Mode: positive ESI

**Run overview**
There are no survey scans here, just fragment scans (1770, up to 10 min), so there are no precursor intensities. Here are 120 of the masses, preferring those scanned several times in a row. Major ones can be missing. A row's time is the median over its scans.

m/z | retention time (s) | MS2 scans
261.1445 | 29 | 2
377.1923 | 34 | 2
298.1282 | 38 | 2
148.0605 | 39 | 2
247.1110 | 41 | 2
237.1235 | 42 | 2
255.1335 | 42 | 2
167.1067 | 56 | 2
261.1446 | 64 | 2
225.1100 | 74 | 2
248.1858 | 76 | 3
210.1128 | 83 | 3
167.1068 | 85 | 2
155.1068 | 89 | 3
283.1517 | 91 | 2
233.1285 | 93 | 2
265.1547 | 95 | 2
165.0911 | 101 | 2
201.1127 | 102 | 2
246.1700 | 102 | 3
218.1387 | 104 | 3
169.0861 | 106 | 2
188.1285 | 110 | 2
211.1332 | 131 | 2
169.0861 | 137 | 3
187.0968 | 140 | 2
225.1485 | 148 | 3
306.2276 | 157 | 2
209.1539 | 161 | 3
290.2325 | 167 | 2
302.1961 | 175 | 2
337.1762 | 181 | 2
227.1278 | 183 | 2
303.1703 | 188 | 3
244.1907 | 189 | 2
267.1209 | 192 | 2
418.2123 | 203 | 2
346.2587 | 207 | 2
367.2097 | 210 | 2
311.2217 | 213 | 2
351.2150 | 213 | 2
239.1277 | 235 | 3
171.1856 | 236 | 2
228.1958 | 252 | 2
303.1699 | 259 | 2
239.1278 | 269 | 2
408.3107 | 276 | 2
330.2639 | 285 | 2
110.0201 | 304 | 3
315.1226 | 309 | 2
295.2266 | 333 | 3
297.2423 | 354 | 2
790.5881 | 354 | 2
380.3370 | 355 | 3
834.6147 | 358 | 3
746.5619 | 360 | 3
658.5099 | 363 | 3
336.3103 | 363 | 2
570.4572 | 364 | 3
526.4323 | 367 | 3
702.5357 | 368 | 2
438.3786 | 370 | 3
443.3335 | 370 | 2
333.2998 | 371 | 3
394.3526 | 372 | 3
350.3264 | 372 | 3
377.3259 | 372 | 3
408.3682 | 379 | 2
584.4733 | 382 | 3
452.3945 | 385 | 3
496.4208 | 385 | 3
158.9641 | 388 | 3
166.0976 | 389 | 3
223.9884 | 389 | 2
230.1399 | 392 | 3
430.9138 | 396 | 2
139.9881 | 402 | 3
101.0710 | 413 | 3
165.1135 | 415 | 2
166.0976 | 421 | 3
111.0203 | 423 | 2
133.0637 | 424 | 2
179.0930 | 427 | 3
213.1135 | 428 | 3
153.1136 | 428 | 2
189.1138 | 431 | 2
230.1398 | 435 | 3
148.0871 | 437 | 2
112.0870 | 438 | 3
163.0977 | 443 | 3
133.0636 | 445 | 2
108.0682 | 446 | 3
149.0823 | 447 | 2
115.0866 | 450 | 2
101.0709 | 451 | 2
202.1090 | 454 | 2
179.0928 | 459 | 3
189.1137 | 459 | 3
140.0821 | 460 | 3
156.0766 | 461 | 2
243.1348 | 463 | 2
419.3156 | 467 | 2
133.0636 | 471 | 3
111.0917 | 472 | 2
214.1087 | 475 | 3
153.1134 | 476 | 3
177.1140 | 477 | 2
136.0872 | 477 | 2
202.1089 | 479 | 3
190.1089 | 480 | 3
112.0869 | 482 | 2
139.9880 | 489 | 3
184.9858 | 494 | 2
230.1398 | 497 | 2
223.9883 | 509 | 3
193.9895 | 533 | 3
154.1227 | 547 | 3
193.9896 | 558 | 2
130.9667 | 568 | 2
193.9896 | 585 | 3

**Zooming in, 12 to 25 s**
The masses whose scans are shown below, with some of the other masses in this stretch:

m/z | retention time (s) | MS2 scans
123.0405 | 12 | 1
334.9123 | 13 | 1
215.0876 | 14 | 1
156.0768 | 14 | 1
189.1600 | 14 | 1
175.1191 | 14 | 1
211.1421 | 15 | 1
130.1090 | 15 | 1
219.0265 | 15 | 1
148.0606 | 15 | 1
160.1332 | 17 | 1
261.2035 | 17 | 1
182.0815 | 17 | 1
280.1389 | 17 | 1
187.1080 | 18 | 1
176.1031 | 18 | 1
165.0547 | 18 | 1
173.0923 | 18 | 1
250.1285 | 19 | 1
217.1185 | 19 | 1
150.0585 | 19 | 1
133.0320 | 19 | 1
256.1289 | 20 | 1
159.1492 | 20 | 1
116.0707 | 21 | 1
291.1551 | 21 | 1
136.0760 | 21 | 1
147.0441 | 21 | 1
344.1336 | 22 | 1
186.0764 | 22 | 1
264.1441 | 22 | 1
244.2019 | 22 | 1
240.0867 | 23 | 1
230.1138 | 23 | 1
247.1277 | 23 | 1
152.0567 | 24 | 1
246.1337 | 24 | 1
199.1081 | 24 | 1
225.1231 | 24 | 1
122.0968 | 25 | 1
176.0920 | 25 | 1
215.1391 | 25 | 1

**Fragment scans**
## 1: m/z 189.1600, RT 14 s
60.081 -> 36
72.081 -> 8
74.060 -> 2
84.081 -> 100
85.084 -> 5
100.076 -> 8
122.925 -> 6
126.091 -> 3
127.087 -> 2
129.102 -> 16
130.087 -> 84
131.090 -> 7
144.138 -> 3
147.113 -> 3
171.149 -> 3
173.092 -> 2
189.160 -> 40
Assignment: Level 2: Nepsilon,nepsilon,nepsilon-trimethyllysine | C9H20N2O2 | [M+H]+ | C[N+](C)(C)CCCCC(N)C(=O)[O-].
Peak assignments: 60.081: C3H10N+ protonated trimethylamine; 84.081: C5H10N+; 130.087: C6H12NO2+; 144.138: C8H18NO+; 189.160: C9H21N2O2+ (precursor)

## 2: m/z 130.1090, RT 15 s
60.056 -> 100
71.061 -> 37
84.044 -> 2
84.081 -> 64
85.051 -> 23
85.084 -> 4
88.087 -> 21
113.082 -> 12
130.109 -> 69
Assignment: Likely formula C4H11N5 ([M+H]+, ion C4H12N5+). (p = 0.95).
Peak assignments: 71.061: C3H7N2+; 88.087: C3H10N3+; 113.082: C4H9N4+; 130.109: C4H12N5+ (precursor)

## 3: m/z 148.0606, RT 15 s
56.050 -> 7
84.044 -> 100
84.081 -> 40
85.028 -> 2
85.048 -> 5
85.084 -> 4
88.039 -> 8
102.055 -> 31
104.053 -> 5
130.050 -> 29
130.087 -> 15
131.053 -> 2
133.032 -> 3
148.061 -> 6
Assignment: Level 3: C5H9NO4 | [M+H]+ | glutamic acid or isomer | NC(CCC(=O)O)C(=O)O.
Peak assignments: 56.050: C3H6N+; 84.044: C4H6NO+; 85.028: C4H5O2+; 102.055: C4H8NO2+; 130.050: C5H8NO3+; 148.061: C5H10NO4+ (precursor)

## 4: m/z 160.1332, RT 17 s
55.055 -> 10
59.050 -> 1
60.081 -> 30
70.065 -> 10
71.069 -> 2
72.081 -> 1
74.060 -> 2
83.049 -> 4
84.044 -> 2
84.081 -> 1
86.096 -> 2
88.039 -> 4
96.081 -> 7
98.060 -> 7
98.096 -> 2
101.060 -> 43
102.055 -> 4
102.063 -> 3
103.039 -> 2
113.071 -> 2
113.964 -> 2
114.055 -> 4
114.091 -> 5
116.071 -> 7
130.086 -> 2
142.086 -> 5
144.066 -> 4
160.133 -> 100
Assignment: Composition C8H18NO2+; not identified further. (p = 1.00).
Peak assignments: 55.055: C4H7+; 60.081: C3H10N+; 70.065: C4H8N+; 83.049: C5H7O+; 84.044: C4H6NO+; 86.096: C5H12N+; 88.039: C3H6NO2+; 96.081: C6H10N+; 98.060: C5H8NO+; 101.060: C5H9O2+; 102.055: C4H8NO2+; 114.091: C6H12NO+; 116.071: C5H10NO2+; 130.086: C6H12NO2+; 160.133: C8H18NO2+ (precursor)

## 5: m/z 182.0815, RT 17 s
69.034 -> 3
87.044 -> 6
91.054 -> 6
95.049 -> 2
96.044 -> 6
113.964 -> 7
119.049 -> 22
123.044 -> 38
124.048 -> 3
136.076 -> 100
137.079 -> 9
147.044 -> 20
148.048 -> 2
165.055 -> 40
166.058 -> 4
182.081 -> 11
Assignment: Level 2: Tyrosine | C9H11NO3 | [M+H]+ | NC(Cc1ccc(O)cc1)C(=O)O.
Peak assignments: 91.054: C7H7+; 95.049: C6H7O+; 119.049: C8H7O+; 123.044: C7H7O2+; 136.076: C8H10NO+; 147.044: C9H7O2+; 165.055: C9H9O3+; 182.081: C9H12NO3+ (precursor)

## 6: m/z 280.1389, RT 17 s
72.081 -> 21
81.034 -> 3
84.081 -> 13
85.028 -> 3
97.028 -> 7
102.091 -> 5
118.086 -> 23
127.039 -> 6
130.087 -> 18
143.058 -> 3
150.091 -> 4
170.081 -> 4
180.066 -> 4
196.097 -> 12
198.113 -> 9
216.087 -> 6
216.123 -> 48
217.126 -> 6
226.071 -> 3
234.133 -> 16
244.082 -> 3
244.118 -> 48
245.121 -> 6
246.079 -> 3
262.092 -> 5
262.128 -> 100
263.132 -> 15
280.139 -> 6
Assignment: Likely formula C11H21NO7 ([M+H]+, ion C11H22NO7+). (p = 0.99). Class: Carboxylic acids and derivatives.
Candidates for C11H21NO7 [M+H]+, with the chance of each: N-(1-Deoxy-1-fructosyl)valine, CC(C)C(NCC1(O)OC(CO)C(O)C1O)C(=O)O: 16%; CC(C)C(NCC(=O)C(O)C(O)C(O)CO)C(=O)O: 8%; N-(1-deoxy-fructopyranos-1-yl)-valine betaine, CC(C)C(NCC1(O)OCC(O)C(O)C1O)C(=O)O: 7%; none of these: 69%
Peak assignments: 72.081: C4H10N+; 84.081: C5H10N+; 97.028: C5H5O2+; 102.091: C5H12NO+; 118.086: C5H12NO2+; 127.039: C6H7O3+; 130.087: C6H12NO2+; 150.091: C9H12NO+; 170.081: C8H12NO3+; 196.097: C10H14NO3+; 198.113: C10H16NO3+; 216.087: C9H14NO5+; 216.123: C10H18NO4+; 234.133: C10H20NO5+; 244.118: C11H18NO5+; 262.128: C11H20NO6+; 280.139: C11H22NO7+ (precursor)

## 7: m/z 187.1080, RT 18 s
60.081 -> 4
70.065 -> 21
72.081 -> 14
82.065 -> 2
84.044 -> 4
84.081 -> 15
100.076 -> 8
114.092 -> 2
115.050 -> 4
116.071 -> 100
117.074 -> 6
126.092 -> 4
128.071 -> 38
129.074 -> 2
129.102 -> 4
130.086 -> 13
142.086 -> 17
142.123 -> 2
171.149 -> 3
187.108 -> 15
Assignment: Likely formula C8H14N2O3 ([M+H]+, ion C8H15N2O3+). (p = 0.98). Class: Carboxylic acids and derivatives.
Candidates for C8H14N2O3 [M+H]+, with the chance of each: Alanyl-proline, CC(N)C(=O)N1CCCC1C(=O)O: 47%; 1-[2-(methylamino)acetyl]pyrrolidine-2-carboxylic acid, CNCC(=O)N1CCCC1C(=O)O: 4%; none of these: 49%
Peak assignments: 70.065: C4H8N+; 72.081: C4H10N+; 84.081: C5H10N+; 100.076: C5H10NO+; 116.071: C5H10NO2+; 126.092: C7H12NO+; 128.071: C6H10NO2+; 130.086: C6H12NO2+; 142.086: C7H12NO2+; 187.108: C8H15N2O3+ (precursor)

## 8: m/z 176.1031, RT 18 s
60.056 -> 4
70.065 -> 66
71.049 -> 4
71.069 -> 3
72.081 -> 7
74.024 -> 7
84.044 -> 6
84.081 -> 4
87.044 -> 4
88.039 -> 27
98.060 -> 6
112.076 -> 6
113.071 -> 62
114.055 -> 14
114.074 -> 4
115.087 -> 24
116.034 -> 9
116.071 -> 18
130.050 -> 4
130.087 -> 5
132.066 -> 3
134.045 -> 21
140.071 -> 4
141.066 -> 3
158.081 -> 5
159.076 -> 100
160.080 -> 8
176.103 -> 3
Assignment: [M+H]+ of C6H13N3O3. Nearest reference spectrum Citrulline, NC(=O)NCCCC(N)C(=O)O; the fit is partial, so an isomer is as likely.
Peak assignments: 70.065: C4H8N+; 113.071: C5H9N2O+; 114.055: C5H8NO2+; 115.087: C5H11N2O+; 116.071: C5H10NO2+; 141.066: C6H9N2O2+; 159.076: C6H11N2O3+; 176.103: C6H14N3O3+ (precursor)

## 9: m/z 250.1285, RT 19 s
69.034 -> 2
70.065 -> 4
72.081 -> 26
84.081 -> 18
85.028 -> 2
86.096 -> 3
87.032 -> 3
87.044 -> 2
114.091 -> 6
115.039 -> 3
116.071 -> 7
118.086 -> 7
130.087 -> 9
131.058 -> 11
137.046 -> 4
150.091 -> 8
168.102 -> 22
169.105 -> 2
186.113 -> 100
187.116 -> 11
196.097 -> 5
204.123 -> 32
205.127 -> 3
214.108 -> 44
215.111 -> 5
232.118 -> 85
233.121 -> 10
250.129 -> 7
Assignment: Likely formula C10H19NO6 ([M+H]+, ion C10H20NO6+). (p = 0.99).
Candidates for C10H19NO6 [M+H]+, with the chance of each: CC(C)C(NCC1(O)OCC(O)C1O)C(=O)O (in silico): 14%; CC(C)C(NCC(=O)C(O)C(O)CO)C(=O)O: 13%; O=C(O)CCCCNCC1(O)OCC(O)C1O: 4%; none of these: 69%
Peak assignments: 72.081: C4H10N+; 84.081: C5H10N+; 114.091: C6H12NO+; 116.071: C5H10NO2+; 118.086: C5H12NO2+; 130.087: C6H12NO2+; 150.091: C9H12NO+; 168.102: C9H14NO2+; 186.113: C9H16NO3+; 196.097: C10H14NO3+; 204.123: C9H18NO4+; 214.108: C10H16NO4+; 232.118: C10H18NO5+; 250.129: C10H20NO6+ (precursor)

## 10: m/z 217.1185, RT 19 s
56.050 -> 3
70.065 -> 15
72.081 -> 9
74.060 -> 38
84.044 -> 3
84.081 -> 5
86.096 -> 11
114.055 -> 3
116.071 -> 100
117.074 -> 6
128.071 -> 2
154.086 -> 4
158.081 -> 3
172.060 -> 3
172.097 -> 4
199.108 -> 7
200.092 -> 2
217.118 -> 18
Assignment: [M+H]+, C9H16N2O4, CC(O)C(N)C(=O)N1CCCC1C(=O)O, H-thr-pro-oh [level 2].
Peak assignments: 56.050: C3H6N+; 70.065: C4H8N+ pyrrolinium (proline/pyrrolidine immonium); 72.081: C4H10N+; 74.060: C3H8NO+; 84.044: C4H6NO+; 84.081: C5H10N+; 86.096: C5H12N+; 114.055: C5H8NO2+ (*N1CCCC1C(=O)O); 116.071: C5H10NO2+ (*N1CCCC1C(=O)O); 128.071: C6H10NO2+; 154.086: C8H12NO2+; 158.081: C7H12NO3+; 172.060: C7H10NO4+; 172.097: C8H14NO3+; 199.108: C9H15N2O3+; 217.118: C9H17N2O4+ (precursor)

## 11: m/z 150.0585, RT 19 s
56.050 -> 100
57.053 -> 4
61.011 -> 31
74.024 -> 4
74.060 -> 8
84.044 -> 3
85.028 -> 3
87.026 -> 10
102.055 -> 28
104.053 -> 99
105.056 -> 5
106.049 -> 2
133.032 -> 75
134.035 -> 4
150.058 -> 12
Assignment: Neutral formula C5H11NO2S ([M+H]+); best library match Methionine, SMILES CSCCC(N)C(=O)O.
Peak assignments: 56.050: C3H6N+; 61.011: C2H5S+; 74.024: C2H4NO2+; 74.060: C3H8NO+; 84.044: C4H6NO+; 85.028: C4H5O2+; 87.026: C4H7S+; 102.055: C4H8NO2+; 104.053: C4H10NS+; 133.032: C5H9O2S+; 150.058: C5H12NO2S+ (precursor)

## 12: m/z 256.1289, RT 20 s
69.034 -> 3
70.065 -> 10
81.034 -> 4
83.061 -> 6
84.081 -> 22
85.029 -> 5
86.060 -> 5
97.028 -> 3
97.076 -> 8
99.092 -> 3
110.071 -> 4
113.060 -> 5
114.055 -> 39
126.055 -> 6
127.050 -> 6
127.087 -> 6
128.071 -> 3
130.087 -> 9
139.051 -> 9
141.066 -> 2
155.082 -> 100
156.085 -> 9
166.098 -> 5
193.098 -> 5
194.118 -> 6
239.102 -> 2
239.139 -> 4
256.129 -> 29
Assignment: Likely formula C11H17N3O4 ([M+H]+, ion C11H18N3O4+). (p = 0.78).
Peak assignments: 70.065: C4H8N+; 81.034: C5H5O+; 83.061: C4H7N2+; 84.081: C5H10N+; 85.029: C4H5O2+; 86.060: C4H8NO+; 97.076: C5H9N2+; 113.060: C6H9O2+; 114.055: C5H8NO2+; 126.055: C6H8NO2+; 127.050: C5H7N2O2+; 127.087: C6H11N2O+; 130.087: C6H12NO2+; 139.051: C6H7N2O2+; 155.082: C7H11N2O2+; 166.098: C8H12N3O+; 193.098: C10H13N2O2+; 256.129: C11H18N3O4+ (precursor)

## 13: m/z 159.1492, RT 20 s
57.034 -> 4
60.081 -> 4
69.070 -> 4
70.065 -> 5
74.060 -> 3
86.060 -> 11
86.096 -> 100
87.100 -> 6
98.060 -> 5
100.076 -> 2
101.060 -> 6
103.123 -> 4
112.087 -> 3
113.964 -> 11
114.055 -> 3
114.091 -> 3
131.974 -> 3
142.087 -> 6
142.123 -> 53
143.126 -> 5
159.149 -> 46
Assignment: [M+H]+ of C3:0 Cadaverine (C8H18N2O); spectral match. CCC(=O)NCCCCCN.
Peak assignments: 57.034: C3H5O+; 60.081: C3H10N+; 69.070: C5H9+; 70.065: C4H8N+; 74.060: C3H8NO+; 86.060: C4H8NO+ (*CNC(=O)CC); 86.096: C5H12N+ (*CCCCCN); 100.076: C5H10NO+ (*CCNC(=O)CC); 103.123: C5H15N2+ (*NCCCCCN); 114.091: C6H12NO+; 142.123: C8H16NO+; 159.149: C8H19N2O+ (precursor)

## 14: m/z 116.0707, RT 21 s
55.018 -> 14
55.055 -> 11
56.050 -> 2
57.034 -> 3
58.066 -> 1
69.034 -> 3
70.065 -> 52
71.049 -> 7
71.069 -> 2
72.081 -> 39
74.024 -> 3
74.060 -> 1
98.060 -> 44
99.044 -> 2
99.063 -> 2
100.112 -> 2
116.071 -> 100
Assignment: Composition C5H10NO2+; not identified further. (p = 1.00).
Peak assignments: 55.018: C3H3O+; 55.055: C4H7+; 56.050: C3H6N+; 57.034: C3H5O+; 69.034: C4H5O+; 70.065: C4H8N+; 71.049: C4H7O+; 72.081: C4H10N+; 74.024: C2H4NO2+; 98.060: C5H8NO+; 99.044: C5H7O2+; 116.071: C5H10NO2+ (precursor)

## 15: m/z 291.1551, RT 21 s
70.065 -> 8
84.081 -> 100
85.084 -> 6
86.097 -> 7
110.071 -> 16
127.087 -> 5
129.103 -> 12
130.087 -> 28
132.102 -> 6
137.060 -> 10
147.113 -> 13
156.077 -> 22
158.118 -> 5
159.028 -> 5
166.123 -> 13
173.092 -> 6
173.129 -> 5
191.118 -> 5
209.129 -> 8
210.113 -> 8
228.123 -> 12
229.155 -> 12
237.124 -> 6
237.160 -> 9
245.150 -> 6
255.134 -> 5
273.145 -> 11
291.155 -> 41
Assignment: Likely formula C12H22N2O6 ([M+H]+, ion C12H23N2O6+). (p = 0.98).
Candidates for C12H22N2O6 [M+H]+, with the chance of each: CC(O)(CC(=O)O)CC(=O)NC(CCCCN)C(=O)O: 17%; CC(O)(CC(=O)O)CC(=O)NCCCCC(N)C(=O)O (in silico): 6%; none of these: 77%
Peak assignments: 70.065: C4H8N+; 84.081: C5H10N+; 86.097: C5H12N+; 127.087: C6H11N2O+; 129.103: C6H13N2O+; 130.087: C6H12NO2+; 132.102: C6H14NO2+; 137.060: C8H9O2+; 147.113: C6H15N2O2+; 158.118: C8H16NO2+; 166.123: C10H16NO+; 173.092: C7H13N2O3+; 173.129: C8H17N2O2+; 191.118: C11H15N2O+; 209.129: C11H17N2O2+; 210.113: C11H16NO3+; 228.123: C11H18NO4+; 229.155: C11H21N2O3+; 237.124: C12H17N2O3+; 245.150: C11H21N2O4+; 255.134: C12H19N2O4+; 273.145: C12H21N2O5+; 291.155: C12H23N2O6+ (precursor)

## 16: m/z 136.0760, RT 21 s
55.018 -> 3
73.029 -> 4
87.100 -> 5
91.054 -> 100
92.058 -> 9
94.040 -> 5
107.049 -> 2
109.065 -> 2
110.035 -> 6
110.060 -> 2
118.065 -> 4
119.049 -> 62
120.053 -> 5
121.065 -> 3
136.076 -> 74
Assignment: Composition C8H10NO+; not identified further. May be an in-source fragment. (p = 1.00).
Peak assignments: 91.054: C7H7+; 118.065: C8H8N+; 119.049: C8H7O+; 136.076: C8H10NO+ (precursor)

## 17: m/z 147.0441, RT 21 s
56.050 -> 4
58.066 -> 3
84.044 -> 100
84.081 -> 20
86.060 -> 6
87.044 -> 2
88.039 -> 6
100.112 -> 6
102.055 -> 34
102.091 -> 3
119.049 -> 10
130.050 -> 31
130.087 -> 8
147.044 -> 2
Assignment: By mass alone: 86.060 C4H8NO+, 84.081 C5H10N+, 84.044 C4H6NO+. Commonly read as 84.081 (lysine or pipecolate immonium), 84.044 (glutamate or glutamine fragment), though other structures fit.

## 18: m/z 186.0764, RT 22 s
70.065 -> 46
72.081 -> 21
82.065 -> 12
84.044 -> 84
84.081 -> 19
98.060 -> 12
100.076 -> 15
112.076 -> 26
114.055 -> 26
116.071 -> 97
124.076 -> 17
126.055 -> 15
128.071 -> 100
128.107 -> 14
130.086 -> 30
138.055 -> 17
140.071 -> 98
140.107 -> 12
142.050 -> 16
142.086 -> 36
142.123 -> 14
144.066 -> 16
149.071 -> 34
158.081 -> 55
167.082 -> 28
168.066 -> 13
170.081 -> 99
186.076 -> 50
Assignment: Composition C8H12NO4+; not identified further. (p = 0.99).
Candidates for C8H11NO4 [M+H]+, with the chance of each: 1-(2-oxopropanoyl)pyrrolidine-2-carboxylic acid, CC(=O)C(=O)N1CCCC1C(=O)O: 14%; none of these: 86%
Peak assignments: 70.065: C4H8N+; 72.081: C4H10N+; 82.065: C5H8N+; 84.044: C4H6NO+; 84.081: C5H10N+; 98.060: C5H8NO+; 100.076: C5H10NO+; 112.076: C6H10NO+; 114.055: C5H8NO2+; 116.071: C5H10NO2+; 124.076: C7H10NO+; 126.055: C6H8NO2+; 128.071: C6H10NO2+; 130.086: C6H12NO2+; 138.055: C7H8NO2+; 140.071: C7H10NO2+; 142.050: C6H8NO3+; 142.086: C7H12NO2+; 144.066: C6H10NO3+; 158.081: C7H12NO3+; 168.066: C8H10NO3+; 186.076: C8H12NO4+ (precursor)

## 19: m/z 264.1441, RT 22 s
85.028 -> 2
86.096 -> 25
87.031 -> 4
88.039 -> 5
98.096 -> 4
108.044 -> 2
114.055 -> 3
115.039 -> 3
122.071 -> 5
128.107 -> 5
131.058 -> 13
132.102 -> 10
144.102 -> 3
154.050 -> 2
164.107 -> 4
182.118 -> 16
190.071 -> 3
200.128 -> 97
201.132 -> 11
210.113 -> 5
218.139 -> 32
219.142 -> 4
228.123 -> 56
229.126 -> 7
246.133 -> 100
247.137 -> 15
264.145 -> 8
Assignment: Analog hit: a known compound | CC(C)CC(NC(C=O)C(O)C(O)C(O)CO)C(=O)O | [M+H]+ | delta -30.0106 | -CH2O. Formula C11H21NO6, [M+H]+. The scaffold is a hypothesis.
Peak assignments: 85.028: C4H5O2+; 86.096: C5H12N+; 88.039: C3H6NO2+; 98.096: C6H12N+; 114.055: C5H8NO2+; 128.107: C7H14NO+; 132.102: C6H14NO2+; 144.102: C7H14NO2+; 164.107: C10H14NO+; 182.118: C10H16NO2+; 190.071: C7H12NO5+; 200.128: C10H18NO3+; 210.113: C11H16NO3+; 218.139: C10H20NO4+; 228.123: C11H18NO4+; 246.133: C11H20NO5+; 264.145: C11H22NO6+ (precursor)

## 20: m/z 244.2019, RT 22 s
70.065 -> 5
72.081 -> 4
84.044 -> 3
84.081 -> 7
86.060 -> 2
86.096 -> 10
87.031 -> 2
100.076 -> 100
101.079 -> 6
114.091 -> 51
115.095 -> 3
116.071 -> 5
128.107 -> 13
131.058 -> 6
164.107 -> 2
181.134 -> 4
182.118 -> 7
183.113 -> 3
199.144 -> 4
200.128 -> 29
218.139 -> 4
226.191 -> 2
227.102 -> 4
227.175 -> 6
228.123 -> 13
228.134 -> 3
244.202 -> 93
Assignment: Composition C12H26N3O2+; not identified further. (p = 1.00).
Peak assignments: 70.065: C4H8N+; 72.081: C4H10N+; 84.081: C5H10N+; 86.096: C5H12N+; 100.076: C5H10NO+; 114.091: C6H12NO+; 116.071: C5H10NO2+; 128.107: C7H14NO+; 227.175: C12H23N2O2+; 244.202: C12H26N3O2+ (precursor)

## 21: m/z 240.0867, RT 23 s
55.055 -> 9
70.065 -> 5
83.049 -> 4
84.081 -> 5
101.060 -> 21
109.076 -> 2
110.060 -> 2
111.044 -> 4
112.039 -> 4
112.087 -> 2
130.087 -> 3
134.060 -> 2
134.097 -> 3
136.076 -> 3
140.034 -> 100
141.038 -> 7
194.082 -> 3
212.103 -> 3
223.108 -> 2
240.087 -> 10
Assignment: Likely formula C11H13NO5 ([M+H]+, ion C11H14NO5+). (p = 0.96).
Peak assignments: 55.055: C4H7+; 70.065: C4H8N+; 83.049: C5H7O+; 84.081: C5H10N+; 101.060: C5H9O2+; 111.044: C6H7O2+; 140.034: C6H6NO3+; 240.087: C11H14NO5+ (precursor)

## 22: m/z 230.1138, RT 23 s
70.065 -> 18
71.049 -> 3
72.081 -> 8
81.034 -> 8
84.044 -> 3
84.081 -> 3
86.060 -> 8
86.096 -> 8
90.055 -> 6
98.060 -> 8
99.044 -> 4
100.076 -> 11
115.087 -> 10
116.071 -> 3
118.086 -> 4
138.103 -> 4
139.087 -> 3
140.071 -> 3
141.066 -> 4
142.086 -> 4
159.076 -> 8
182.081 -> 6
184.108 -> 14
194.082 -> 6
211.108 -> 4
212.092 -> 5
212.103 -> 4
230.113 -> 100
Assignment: Likely formula C9H15N3O4 ([M+H]+, ion C9H16N3O4+). (p = 0.77).
Peak assignments: 70.065: C4H8N+; 71.049: C4H7O+; 72.081: C4H10N+; 81.034: C5H5O+; 84.044: C4H6NO+; 84.081: C5H10N+; 86.060: C4H8NO+; 86.096: C5H12N+; 90.055: C3H8NO2+; 98.060: C5H8NO+; 99.044: C5H7O2+; 100.076: C5H10NO+; 115.087: C5H11N2O+; 116.071: C5H10NO2+; 118.086: C5H12NO2+; 138.103: C7H12N3+; 139.087: C7H11N2O+; 140.071: C7H10NO2+; 141.066: C6H9N2O2+; 142.086: C7H12NO2+; 159.076: C6H11N2O3+; 184.108: C8H14N3O2+; 212.103: C9H14N3O3+; 230.113: C9H16N3O4+ (precursor)

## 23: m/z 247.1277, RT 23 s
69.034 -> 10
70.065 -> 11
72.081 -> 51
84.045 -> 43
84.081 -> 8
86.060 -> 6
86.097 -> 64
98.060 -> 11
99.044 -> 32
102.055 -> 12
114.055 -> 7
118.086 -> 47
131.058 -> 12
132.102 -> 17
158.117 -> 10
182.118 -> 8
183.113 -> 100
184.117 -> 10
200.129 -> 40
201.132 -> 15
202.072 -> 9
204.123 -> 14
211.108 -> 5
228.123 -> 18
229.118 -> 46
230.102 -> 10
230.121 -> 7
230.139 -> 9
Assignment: Likely formula C10H18N2O5 ([M+H]+, ion C10H19N2O5+). (p = 0.98). Class: Carboxylic acids and derivatives.
Candidates for C10H18N2O5 [M+H]+, with the chance of each: H-glu-val-oh, CC(C)C(NC(=O)C(N)CCC(=O)O)C(=O)O: 49%; gamma-glutamylvaline, CC(C)C(NC(=O)CCC(N)C(=O)O)C(=O)O: 9%; none of these: 42%
Peak assignments: 69.034: C4H5O+; 70.065: C4H8N+; 72.081: C4H10N+; 84.045: C4H6NO+; 84.081: C5H10N+; 86.060: C4H8NO+; 86.097: C5H12N+; 98.060: C5H8NO+; 99.044: C5H7O2+; 102.055: C4H8NO2+; 114.055: C5H8NO2+; 118.086: C5H12NO2+; 132.102: C6H14NO2+; 158.117: C8H16NO2+; 183.113: C9H15N2O2+; 202.072: C8H12NO5+; 204.123: C9H18NO4+; 211.108: C10H15N2O3+; 229.118: C10H17N2O4+; 230.102: C10H16NO5+

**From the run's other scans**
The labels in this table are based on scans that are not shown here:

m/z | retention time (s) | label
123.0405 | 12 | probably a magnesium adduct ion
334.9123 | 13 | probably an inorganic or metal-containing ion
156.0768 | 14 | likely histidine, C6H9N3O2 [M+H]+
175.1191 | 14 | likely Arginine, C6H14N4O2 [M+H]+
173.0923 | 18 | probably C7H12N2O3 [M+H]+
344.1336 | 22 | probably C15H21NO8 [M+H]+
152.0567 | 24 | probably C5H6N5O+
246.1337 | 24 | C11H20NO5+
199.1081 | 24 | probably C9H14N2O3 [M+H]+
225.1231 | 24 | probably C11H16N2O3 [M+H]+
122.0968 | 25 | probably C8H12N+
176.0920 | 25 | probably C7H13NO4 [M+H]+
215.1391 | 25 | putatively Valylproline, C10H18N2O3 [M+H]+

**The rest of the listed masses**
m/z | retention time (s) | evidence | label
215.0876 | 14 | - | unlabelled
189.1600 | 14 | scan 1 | putatively Nepsilon,nepsilon,nepsilon-trimethyllysine, C9H20N2O2 [M+H]+
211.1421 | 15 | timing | probably [M+Na]+ of the molecule that gives 189.1600 (putatively Nepsilon,nepsilon,nepsilon-trimethyllysine)
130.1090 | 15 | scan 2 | probably C4H11N5 [M+H]+
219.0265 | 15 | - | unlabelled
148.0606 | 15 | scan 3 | tentatively glutamic acid or an isomer, C5H9NO4 [M+H]+
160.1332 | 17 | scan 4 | C8H18NO2+
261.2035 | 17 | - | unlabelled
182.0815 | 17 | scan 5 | putatively Tyrosine, C9H11NO3 [M+H]+
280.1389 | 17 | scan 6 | probably C11H21NO7 [M+H]+
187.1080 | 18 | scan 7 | probably C8H14N2O3 [M+H]+
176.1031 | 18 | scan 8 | tentatively Citrulline or an isomer, C6H13N3O3 [M+H]+
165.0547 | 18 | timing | probably [M+H-NH3]+ of the molecule that gives 182.0815 (putatively Tyrosine)
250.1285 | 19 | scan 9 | probably C10H19NO6 [M+H]+
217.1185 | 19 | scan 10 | putatively H-thr-pro-oh, C9H16N2O4 [M+H]+
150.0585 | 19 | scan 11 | putatively Methionine, C5H11NO2S [M+H]+
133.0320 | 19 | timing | probably [M+H-NH3]+ of the molecule that gives 150.0585 (putatively Methionine)
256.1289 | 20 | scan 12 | probably C11H17N3O4 [M+H]+
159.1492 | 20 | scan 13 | putatively C3:0 Cadaverine, C8H18N2O [M+H]+
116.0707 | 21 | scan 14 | C5H10NO2+
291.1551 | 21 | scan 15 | probably C12H22N2O6 [M+H]+
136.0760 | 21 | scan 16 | C8H10NO+
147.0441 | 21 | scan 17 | unlabelled
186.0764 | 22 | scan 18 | C8H12NO4+
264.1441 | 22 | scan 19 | probably C11H21NO6 [M+H]+
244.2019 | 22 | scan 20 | C12H26N3O2+
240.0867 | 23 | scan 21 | probably C11H13NO5 [M+H]+
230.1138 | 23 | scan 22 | probably C9H15N3O4 [M+H]+
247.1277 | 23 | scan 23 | probably C10H18N2O5 [M+H]+

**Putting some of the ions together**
- At 14 s, 2 masses probably come from one molecule, putatively Nepsilon,nepsilon,nepsilon-trimethyllysine (C9H20N2O2): 189.1600 [M+H]+ and 211.1421 [M+Na]+.
- At 17 s, 2 masses probably come from one molecule, putatively Tyrosine (C9H11NO3): 182.0815 [M+H]+ and 165.0547 [M+H-NH3]+.
- At 19 s, 2 masses probably come from one molecule, putatively Methionine (C5H11NO2S): 150.0585 [M+H]+ and 133.0320 [M+H-NH3]+.